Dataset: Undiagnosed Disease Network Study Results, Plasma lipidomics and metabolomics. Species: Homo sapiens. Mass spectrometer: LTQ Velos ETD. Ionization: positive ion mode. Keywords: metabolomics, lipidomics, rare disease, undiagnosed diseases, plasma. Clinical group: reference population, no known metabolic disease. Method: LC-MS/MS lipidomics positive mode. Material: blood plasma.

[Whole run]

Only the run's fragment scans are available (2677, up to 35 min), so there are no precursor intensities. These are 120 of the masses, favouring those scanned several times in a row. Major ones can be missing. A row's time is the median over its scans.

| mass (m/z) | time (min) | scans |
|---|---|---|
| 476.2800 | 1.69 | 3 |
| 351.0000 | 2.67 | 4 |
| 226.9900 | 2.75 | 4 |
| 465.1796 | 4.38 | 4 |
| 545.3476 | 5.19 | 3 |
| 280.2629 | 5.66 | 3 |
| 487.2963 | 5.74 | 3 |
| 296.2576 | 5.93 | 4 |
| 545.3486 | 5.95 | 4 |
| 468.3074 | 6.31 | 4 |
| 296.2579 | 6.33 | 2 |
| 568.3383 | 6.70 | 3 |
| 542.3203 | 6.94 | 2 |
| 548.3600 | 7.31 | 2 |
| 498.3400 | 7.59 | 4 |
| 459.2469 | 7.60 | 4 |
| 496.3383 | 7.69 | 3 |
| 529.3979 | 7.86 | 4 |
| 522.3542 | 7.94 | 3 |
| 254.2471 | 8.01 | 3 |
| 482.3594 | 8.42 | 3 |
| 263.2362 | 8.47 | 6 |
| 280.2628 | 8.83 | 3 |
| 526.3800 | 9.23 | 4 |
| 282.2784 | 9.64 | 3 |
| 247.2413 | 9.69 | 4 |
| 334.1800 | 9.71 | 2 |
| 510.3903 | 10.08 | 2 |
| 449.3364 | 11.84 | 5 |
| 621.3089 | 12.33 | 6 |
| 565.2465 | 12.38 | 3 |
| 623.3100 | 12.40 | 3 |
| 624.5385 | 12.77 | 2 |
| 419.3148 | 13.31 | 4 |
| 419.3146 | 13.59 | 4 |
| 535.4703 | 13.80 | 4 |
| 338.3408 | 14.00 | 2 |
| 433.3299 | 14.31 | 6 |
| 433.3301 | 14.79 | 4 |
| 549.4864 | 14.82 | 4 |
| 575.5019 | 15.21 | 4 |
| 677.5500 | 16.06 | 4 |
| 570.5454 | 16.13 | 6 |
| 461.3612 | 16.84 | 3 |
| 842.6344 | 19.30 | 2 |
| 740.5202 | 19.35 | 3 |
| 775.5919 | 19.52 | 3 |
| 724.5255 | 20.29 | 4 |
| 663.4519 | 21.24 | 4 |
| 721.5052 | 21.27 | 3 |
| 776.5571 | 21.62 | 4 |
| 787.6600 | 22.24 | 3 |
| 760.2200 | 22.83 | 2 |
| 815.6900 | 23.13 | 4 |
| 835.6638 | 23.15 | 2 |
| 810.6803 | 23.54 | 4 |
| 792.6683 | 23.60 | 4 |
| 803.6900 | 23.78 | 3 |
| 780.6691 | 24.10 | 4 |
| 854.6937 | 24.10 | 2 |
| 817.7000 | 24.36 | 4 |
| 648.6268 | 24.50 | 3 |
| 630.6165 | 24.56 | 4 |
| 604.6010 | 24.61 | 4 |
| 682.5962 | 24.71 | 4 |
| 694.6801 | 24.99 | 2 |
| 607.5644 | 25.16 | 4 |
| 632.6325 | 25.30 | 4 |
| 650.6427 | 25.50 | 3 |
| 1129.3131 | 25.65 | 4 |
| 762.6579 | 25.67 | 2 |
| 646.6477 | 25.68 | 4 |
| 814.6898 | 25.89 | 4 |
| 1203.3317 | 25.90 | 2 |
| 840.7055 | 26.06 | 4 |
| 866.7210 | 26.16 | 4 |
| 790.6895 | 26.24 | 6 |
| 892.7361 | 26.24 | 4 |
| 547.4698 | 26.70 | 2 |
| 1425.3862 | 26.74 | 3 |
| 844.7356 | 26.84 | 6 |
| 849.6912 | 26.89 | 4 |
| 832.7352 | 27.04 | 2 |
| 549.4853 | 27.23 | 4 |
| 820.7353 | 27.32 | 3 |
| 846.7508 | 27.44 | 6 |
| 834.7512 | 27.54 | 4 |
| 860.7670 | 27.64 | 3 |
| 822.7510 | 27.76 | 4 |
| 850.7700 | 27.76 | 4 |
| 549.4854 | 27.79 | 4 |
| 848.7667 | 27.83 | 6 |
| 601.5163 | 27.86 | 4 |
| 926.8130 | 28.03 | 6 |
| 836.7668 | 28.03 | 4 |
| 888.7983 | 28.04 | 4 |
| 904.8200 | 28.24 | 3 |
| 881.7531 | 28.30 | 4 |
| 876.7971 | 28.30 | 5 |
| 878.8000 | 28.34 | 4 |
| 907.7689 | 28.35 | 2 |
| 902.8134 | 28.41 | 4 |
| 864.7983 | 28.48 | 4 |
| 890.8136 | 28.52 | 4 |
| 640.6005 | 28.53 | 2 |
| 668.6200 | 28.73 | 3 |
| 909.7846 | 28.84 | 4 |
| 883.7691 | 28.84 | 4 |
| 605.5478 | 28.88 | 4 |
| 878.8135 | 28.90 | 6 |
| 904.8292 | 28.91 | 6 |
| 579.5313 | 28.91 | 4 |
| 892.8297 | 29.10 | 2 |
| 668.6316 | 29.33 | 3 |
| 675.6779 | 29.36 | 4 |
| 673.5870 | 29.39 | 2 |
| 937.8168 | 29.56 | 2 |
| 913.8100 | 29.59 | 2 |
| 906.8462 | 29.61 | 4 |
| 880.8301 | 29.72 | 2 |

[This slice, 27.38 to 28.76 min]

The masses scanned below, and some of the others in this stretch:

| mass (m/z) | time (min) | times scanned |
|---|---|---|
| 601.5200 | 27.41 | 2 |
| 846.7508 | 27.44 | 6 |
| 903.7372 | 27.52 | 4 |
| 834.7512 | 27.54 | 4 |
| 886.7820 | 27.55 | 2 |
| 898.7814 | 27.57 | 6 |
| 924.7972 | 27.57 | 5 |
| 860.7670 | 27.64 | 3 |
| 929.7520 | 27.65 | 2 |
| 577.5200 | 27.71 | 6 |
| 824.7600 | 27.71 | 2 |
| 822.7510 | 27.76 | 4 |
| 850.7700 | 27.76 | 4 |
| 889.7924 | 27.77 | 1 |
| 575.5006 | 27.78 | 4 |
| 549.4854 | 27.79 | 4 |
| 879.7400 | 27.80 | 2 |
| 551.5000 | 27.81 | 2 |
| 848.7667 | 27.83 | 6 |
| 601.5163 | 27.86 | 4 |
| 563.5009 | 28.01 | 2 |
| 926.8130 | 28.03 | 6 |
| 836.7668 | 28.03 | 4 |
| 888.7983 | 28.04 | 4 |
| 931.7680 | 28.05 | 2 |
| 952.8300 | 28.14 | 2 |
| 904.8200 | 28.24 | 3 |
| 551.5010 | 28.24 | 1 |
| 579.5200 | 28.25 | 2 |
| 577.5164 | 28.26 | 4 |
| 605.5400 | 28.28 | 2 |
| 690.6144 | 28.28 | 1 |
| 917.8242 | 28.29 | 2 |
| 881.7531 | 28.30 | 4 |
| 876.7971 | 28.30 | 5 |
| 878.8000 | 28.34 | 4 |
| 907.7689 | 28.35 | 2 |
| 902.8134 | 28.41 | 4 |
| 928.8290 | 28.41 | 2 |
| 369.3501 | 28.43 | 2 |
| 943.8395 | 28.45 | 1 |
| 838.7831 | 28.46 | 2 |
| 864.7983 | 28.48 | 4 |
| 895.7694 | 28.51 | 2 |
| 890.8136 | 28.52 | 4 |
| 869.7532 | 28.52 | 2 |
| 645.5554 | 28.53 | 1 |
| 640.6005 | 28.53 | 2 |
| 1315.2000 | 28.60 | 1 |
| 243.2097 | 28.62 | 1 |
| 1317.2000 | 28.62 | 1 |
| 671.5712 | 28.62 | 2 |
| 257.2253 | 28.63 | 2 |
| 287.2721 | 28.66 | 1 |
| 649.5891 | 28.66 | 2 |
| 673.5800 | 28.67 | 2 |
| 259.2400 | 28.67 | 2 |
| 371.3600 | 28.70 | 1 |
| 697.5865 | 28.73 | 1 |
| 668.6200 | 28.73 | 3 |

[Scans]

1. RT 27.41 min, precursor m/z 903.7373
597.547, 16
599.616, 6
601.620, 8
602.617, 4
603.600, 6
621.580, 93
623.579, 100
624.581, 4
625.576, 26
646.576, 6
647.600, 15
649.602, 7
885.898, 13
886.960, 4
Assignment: Best ion formula, uncertain: C57H100NaO6+. This scan alone may not settle the call.

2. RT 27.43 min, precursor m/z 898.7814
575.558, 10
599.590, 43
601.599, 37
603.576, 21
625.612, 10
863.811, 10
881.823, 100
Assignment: The ion is C57H104NO6+. This scan alone may not settle the call.

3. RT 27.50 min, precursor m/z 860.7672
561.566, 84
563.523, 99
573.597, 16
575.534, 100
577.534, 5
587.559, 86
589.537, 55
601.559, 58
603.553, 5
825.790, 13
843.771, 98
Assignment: Best ion formula, uncertain: C54H102NO6+.

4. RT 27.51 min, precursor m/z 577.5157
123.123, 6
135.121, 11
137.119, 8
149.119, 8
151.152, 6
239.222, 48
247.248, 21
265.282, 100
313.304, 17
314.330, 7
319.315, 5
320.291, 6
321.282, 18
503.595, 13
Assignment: The ion is C37H69O4+. This scan alone may not settle the call.

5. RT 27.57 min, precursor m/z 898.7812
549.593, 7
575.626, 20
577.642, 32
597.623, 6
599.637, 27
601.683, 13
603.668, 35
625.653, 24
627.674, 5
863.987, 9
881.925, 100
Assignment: Best ion formula, uncertain: C57H104NO6+.

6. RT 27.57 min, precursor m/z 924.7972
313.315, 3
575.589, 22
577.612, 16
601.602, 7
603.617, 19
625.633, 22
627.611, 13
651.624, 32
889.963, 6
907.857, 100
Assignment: Best ion formula, uncertain: C59H106NO6+.

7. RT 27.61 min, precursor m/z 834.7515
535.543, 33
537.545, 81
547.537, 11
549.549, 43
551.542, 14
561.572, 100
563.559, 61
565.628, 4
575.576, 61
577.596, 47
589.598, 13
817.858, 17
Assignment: Best ion formula, uncertain: C52H100NO6+.

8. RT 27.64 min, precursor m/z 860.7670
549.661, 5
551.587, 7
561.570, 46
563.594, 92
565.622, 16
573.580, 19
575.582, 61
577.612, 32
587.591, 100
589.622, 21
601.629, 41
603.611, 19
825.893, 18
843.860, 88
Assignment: Best ion formula, uncertain: C54H102NO6+.

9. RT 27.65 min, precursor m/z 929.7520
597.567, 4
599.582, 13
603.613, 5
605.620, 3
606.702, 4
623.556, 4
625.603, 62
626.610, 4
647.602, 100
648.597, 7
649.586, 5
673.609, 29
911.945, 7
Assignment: The ion is C59H102NaO6+. This scan alone may not settle the call.

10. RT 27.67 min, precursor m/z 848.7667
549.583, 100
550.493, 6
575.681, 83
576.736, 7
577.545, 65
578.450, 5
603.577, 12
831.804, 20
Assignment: The ion is C53H102NO6+. This scan alone may not settle the call.

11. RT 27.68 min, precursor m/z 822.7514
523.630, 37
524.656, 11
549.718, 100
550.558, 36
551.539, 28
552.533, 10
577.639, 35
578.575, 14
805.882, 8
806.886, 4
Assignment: Best ion formula, uncertain: C51H100NO6+.

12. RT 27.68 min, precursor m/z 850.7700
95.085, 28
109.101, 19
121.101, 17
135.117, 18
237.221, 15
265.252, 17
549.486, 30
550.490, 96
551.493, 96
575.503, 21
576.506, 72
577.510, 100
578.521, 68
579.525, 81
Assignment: Best ion formula, uncertain: C53H102NO6+. The selected precursor is its M+2 isotope peak.

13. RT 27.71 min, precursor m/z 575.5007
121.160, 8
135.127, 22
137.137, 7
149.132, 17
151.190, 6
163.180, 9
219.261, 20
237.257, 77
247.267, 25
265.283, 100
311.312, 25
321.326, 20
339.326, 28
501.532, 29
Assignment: The ion is C37H67O4+. This scan alone may not settle the call.

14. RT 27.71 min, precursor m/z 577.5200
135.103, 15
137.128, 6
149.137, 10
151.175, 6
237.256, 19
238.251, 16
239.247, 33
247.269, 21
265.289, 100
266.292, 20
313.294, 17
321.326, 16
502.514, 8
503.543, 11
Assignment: Best ion formula, uncertain: C37H69O4+. This scan alone may not settle the call.

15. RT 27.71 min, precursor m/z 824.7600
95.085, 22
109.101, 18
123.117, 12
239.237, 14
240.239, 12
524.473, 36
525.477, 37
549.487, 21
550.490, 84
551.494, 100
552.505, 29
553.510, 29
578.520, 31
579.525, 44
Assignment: The ion is C51H100NO6+. The selected precursor is its M+2 isotope peak.

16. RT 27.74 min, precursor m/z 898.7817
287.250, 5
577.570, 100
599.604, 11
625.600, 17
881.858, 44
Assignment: Ion C57H104NO6+, likely [M+NH4]+ of C57H100O6; structure open. (p = 0.87).
Peak assignments: 577.570: C42H73+

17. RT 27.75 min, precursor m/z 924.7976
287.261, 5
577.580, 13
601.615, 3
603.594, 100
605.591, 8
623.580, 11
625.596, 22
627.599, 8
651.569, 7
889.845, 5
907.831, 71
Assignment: Best ion formula, uncertain: C59H106NO6+. (p = 0.59).
Peak assignments: 651.569: C44H75O3+

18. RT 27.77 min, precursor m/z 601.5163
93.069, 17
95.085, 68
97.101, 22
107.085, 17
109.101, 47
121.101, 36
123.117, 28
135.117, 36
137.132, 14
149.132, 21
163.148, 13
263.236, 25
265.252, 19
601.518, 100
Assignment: Ion C39H69O4+, likely [M+H-H2O]+ of C39H70O5; structure open. (p = 0.85).
Peak assignments: 93.069: C7H9+ | 95.085: C7H11+ | 97.101: C7H13+ | 107.085: C8H11+ | 109.101: C8H13+ | 121.101: C9H13+ | 123.117: C9H15+ | 135.117: C10H15+ | 137.132: C10H17+ | 149.132: C11H17+ | 163.148: C12H19+ | 263.236: C18H31O+ | 265.252: C18H33O+ | 601.518: precursor

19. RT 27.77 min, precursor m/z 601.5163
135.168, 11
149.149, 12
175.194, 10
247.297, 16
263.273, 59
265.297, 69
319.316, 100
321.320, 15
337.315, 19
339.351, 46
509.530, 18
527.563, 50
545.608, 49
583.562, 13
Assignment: Best ion formula, uncertain: C39H69O4+. This scan alone may not settle the call.

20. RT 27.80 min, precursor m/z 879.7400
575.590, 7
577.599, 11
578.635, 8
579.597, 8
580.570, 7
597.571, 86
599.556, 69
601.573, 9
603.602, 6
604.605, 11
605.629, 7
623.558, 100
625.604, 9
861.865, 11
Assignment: The ion is C55H100NaO6+. This scan alone may not settle the call.

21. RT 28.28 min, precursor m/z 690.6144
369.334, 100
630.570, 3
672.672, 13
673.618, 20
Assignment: Best ion formula, uncertain: C47H80NO2+. This scan alone may not settle the call. Much of the strong signal is not assigned to this ion.

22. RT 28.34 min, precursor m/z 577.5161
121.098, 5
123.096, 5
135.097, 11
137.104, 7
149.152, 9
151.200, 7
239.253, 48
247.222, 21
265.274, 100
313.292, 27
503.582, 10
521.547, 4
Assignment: The ion is C37H69O4+. This scan alone may not settle the call.

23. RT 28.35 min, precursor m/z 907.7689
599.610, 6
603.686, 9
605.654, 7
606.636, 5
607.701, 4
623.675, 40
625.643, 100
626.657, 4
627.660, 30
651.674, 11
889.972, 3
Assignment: The ion is C57H104NaO6+. This scan alone may not settle the call.

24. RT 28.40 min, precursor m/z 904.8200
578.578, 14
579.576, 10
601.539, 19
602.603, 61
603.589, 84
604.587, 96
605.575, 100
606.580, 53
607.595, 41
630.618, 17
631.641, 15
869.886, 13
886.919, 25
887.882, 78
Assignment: The ion is C57H108NO6+. The selected precursor is its M+2 isotope peak.

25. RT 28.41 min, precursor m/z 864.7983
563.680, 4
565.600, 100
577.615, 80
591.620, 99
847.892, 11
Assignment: The ion is C54H106NO6+. This scan alone may not settle the call.

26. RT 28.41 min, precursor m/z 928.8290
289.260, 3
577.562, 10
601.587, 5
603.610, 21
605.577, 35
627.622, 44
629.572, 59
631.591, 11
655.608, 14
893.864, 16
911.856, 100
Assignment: The ion is C59H110NO6+. This scan alone may not settle the call.

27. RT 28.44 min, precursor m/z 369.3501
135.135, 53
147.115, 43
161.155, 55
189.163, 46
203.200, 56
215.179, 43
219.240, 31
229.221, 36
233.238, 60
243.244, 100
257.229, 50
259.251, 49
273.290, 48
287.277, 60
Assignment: Best ion formula, uncertain: C27H45+. This scan alone may not settle the call. Much of the strong signal is not assigned to this ion.

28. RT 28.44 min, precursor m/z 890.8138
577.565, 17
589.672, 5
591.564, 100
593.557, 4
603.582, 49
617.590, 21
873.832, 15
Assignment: Best ion formula, uncertain: C56H108NO6+.

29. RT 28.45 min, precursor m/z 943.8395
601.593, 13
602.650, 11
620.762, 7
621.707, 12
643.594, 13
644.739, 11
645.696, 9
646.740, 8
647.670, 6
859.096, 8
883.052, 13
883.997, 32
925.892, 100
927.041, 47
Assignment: Best ion formula, uncertain: C59H111N2O6+. Another ion of the same compound would help confirm this.

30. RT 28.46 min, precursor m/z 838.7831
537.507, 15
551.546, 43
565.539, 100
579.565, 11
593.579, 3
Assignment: Best ion formula, uncertain: C52H104NO6+. (p = 0.85)

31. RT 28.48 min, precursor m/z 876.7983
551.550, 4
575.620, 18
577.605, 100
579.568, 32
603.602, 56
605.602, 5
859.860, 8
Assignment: The ion is C55H106NO6+. This scan alone may not settle the call.

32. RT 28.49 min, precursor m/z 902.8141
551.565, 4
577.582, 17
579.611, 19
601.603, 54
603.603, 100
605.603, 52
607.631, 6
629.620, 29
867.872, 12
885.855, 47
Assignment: Best ion formula, uncertain: C57H108NO6+. This scan alone may not settle the call.

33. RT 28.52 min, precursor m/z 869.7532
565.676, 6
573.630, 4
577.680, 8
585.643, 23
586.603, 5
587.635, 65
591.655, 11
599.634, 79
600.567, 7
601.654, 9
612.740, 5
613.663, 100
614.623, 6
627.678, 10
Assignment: The ion is C54H102NaO6+. This scan alone may not settle the call.

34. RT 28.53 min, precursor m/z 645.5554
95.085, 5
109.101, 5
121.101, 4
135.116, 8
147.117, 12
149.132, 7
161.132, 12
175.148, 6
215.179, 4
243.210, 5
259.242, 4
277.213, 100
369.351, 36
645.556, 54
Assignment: Tentatively the lipid CE 16:1 (C43H74O2, [M+Na]+). (p = 0.61).
Peak assignments: 95.085: C7H11+ | 109.101: C8H13+ | 135.116: C10H15+ | 147.117: C11H15+ | 149.132: C11H17+ | 161.132: C12H17+ | 175.148: C13H19+ | 215.179: C16H23+ | 243.210: C18H27+ | 259.242: C19H31+ | 277.213: C16H30NaO2+ | 369.351: C27H45+ | 645.556: precursor

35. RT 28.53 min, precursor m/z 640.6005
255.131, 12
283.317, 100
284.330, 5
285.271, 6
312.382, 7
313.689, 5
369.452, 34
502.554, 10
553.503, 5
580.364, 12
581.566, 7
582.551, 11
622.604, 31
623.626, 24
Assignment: Appears at about the same time as scan 34, and together they fit one molecule, C43H74O2, as [M+Na]+ there and [M+NH4]+ here. So this ion is probably C43H78NO2+.

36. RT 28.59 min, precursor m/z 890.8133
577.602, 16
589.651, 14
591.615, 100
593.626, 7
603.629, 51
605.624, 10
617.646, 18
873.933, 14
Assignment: Best ion formula, uncertain: C56H108NO6+.

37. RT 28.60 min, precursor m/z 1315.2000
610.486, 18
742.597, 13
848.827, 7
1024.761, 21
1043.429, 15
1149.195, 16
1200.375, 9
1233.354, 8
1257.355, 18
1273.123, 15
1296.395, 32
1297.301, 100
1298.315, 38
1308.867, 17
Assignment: The ion is C90H156NO4+. Another ion of the same compound would help confirm this. Much of the strong signal is not assigned to this ion.

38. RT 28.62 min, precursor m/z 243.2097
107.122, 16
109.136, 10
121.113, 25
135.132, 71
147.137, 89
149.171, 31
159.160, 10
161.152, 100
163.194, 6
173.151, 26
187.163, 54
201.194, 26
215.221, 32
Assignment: The ion is C18H27+. This scan alone may not settle the call. Much of the strong signal is not assigned to this ion.

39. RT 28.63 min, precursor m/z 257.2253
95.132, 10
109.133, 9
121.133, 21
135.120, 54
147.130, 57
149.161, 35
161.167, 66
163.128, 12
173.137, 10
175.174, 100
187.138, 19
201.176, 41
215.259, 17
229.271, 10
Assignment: The ion is C19H29+. This scan alone may not settle the call. Much of the strong signal is not assigned to this ion.

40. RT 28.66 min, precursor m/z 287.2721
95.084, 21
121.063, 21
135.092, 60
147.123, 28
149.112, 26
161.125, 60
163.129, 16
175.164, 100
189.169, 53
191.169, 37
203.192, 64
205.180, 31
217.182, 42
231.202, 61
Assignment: The ion is C21H35+. This scan alone may not settle the call. Much of the strong signal is not assigned to this ion.

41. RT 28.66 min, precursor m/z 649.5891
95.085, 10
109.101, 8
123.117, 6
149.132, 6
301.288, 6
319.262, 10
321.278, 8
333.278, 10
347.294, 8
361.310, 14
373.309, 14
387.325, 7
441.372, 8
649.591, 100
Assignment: Tentatively the lipid CE 18:2 (C45H76O2, [M+H]+). (p = 0.51).
Peak assignments: 95.085: C7H11+ | 109.101: C8H13+ | 123.117: C9H15+ | 149.132: C11H17+ | 301.288: C22H37+ | 319.262: C21H35O2+ | 321.278: C21H37O2+ | 333.278: C22H37O2+ | 347.294: C23H39O2+ | 361.310: C24H41O2+ | 373.309: C25H41O2+ | 387.325: C26H43O2+ | 441.372: C30H49O2+ | 649.591: precursor

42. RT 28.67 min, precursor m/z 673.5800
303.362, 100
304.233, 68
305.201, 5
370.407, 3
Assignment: Best ion formula, uncertain: C45H76NaO2+. The selected precursor is its M+2 isotope peak.

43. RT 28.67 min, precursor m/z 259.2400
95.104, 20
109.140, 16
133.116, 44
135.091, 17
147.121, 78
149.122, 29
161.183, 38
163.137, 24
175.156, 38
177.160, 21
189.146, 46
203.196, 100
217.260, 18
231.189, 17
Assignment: The ion is C19H31+. This scan alone may not settle the call. Much of the strong signal is not assigned to this ion.

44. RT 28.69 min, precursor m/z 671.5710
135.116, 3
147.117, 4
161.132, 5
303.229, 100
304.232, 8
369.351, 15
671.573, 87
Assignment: Comes out with scan 41, and the two masses fit one molecule, C45H76O2, as [M+H]+ there and [M+Na]+ here. Tentative: CE 18:2 (C45H76O2, [M+Na]+).
Peak assignments: 161.132: C12H17+ | 303.229: C18H32NaO2+ | 369.351: C27H45+ | 671.573: precursor

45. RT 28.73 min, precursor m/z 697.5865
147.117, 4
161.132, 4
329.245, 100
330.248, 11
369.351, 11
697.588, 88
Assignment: Ion C47H78NaO2+, likely [M+Na]+ of C47H78O2; structure open. (p = 0.95).
Peak assignments: 147.117: C11H15+ | 329.245: C20H34NaO2+ | 369.351: C27H45+ | 697.588: precursor

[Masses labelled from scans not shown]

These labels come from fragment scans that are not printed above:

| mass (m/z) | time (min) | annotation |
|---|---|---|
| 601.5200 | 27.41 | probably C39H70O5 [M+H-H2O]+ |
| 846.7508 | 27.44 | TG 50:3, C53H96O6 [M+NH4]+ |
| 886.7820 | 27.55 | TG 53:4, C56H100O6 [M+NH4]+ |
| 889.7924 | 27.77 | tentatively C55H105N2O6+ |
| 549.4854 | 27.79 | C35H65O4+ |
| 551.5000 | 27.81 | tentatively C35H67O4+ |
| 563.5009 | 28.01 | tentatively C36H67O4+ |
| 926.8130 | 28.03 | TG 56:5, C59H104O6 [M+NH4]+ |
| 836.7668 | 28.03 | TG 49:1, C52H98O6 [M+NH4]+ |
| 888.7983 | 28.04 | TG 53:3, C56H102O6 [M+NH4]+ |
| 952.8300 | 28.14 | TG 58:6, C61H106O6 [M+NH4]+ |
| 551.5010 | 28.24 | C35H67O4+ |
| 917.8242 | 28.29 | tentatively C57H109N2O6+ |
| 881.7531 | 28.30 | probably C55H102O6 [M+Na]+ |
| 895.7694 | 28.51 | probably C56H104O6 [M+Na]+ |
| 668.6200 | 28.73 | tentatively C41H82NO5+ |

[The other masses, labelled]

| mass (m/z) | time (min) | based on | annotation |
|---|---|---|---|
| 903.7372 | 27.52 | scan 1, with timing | probably [M+Na]+ of the molecule that gives 898.7814 (C57H100O6) |
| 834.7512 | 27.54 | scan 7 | tentatively C52H100NO6+ |
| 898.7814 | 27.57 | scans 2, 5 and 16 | probably C57H100O6 [M+NH4]+ |
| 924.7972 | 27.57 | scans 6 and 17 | tentatively C59H106NO6+ |
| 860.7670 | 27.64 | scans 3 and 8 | tentatively C54H102NO6+ |
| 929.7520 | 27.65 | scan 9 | probably C59H102NaO6+ |
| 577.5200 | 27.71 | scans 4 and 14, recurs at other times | probably C37H69O4+ (perhaps background, or a peak's tail) |
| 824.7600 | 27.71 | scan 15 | perhaps an isotope peak of C51H100NO6+ |
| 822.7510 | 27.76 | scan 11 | tentatively C51H100NO6+ |
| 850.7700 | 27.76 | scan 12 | perhaps an isotope peak of C53H102NO6+ |
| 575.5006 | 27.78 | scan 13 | probably C37H67O4+ |
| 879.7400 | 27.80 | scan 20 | probably C55H100NaO6+ |
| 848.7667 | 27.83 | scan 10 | probably C53H102NO6+ |
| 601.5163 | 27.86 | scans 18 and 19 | probably C39H70O5 [M+H-H2O]+ |
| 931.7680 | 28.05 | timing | probably [M+Na]+ of the molecule that gives 926.8130 (TG 56:5) |
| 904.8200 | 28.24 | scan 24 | perhaps an isotope peak of C57H108NO6+ |
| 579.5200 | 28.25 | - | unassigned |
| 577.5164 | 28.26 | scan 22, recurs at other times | probably C37H69O4+ (perhaps background, or a peak's tail) |
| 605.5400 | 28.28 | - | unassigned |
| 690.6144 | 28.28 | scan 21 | tentatively C47H80NO2+ (the spectrum may be mixed) |
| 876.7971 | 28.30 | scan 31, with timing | probably [M+NH4]+ of the molecule that gives 881.7531 (C55H102O6) |
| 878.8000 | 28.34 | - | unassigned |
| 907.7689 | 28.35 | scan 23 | probably C57H104NaO6+ |
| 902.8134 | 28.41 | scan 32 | tentatively C57H108NO6+ |
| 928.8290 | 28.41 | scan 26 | probably C59H110NO6+ |
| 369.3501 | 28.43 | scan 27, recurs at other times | tentatively C27H45+ (the spectrum may be mixed) (perhaps background, or a peak's tail) |
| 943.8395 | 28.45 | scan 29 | tentatively C59H111N2O6+ |
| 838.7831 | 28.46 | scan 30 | tentatively C52H104NO6+ |
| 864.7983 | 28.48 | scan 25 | probably C54H106NO6+ |
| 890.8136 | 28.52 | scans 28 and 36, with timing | probably [M+NH4]+ of the molecule that gives 895.7694 (C56H104O6) |
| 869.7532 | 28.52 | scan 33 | probably C54H102NaO6+ |
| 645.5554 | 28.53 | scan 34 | tentatively CE 16:1, C43H74O2 [M+Na]+ |
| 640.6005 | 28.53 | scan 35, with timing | probably [M+NH4]+ of the molecule that gives 645.5554 (tentatively CE 16:1) |
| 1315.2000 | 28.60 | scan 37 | probably C90H156NO4+ (the spectrum may be mixed) |
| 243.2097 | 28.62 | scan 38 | probably C18H27+ (the spectrum may be mixed) |
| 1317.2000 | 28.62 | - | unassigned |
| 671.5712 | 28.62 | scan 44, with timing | probably [M+Na]+ of the molecule that gives 649.5891 (tentatively CE 18:2) |
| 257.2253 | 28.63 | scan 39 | probably C19H29+ (the spectrum may be mixed) |
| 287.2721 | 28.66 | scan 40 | probably C21H35+ (the spectrum may be mixed) |
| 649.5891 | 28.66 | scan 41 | tentatively CE 18:2, C45H76O2 [M+H]+ |
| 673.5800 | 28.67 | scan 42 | perhaps an isotope peak of C45H76NaO2+ |
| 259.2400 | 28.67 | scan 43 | probably C19H31+ (the spectrum may be mixed) |
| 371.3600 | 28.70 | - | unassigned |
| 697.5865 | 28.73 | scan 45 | probably C47H78O2 [M+Na]+ |

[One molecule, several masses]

- At 27.57 min, 2 masses probably come from one molecule, C57H100O6: 898.7814 [M+NH4]+ and 903.7372 [M+Na]+.
- At 28.03 min, 2 masses probably come from one molecule, TG 56:5 (C59H104O6): 926.8130 [M+NH4]+ and 931.7680 [M+Na]+.
- At 28.30 min, 2 masses probably come from one molecule, C55H102O6: 881.7531 [M+Na]+ and 876.7971 [M+NH4]+.
- At 28.51 min, 2 masses probably come from one molecule, C56H104O6: 895.7694 [M+Na]+ and 890.8136 [M+NH4]+.
- At 28.53 min, 2 masses probably come from one molecule, tentatively CE 16:1 (C43H74O2): 645.5554 [M+Na]+ and 640.6005 [M+NH4]+.
- At 28.66 min, 2 masses probably come from one molecule, tentatively CE 18:2 (C45H76O2): 649.5891 [M+H]+ and 671.5712 [M+Na]+.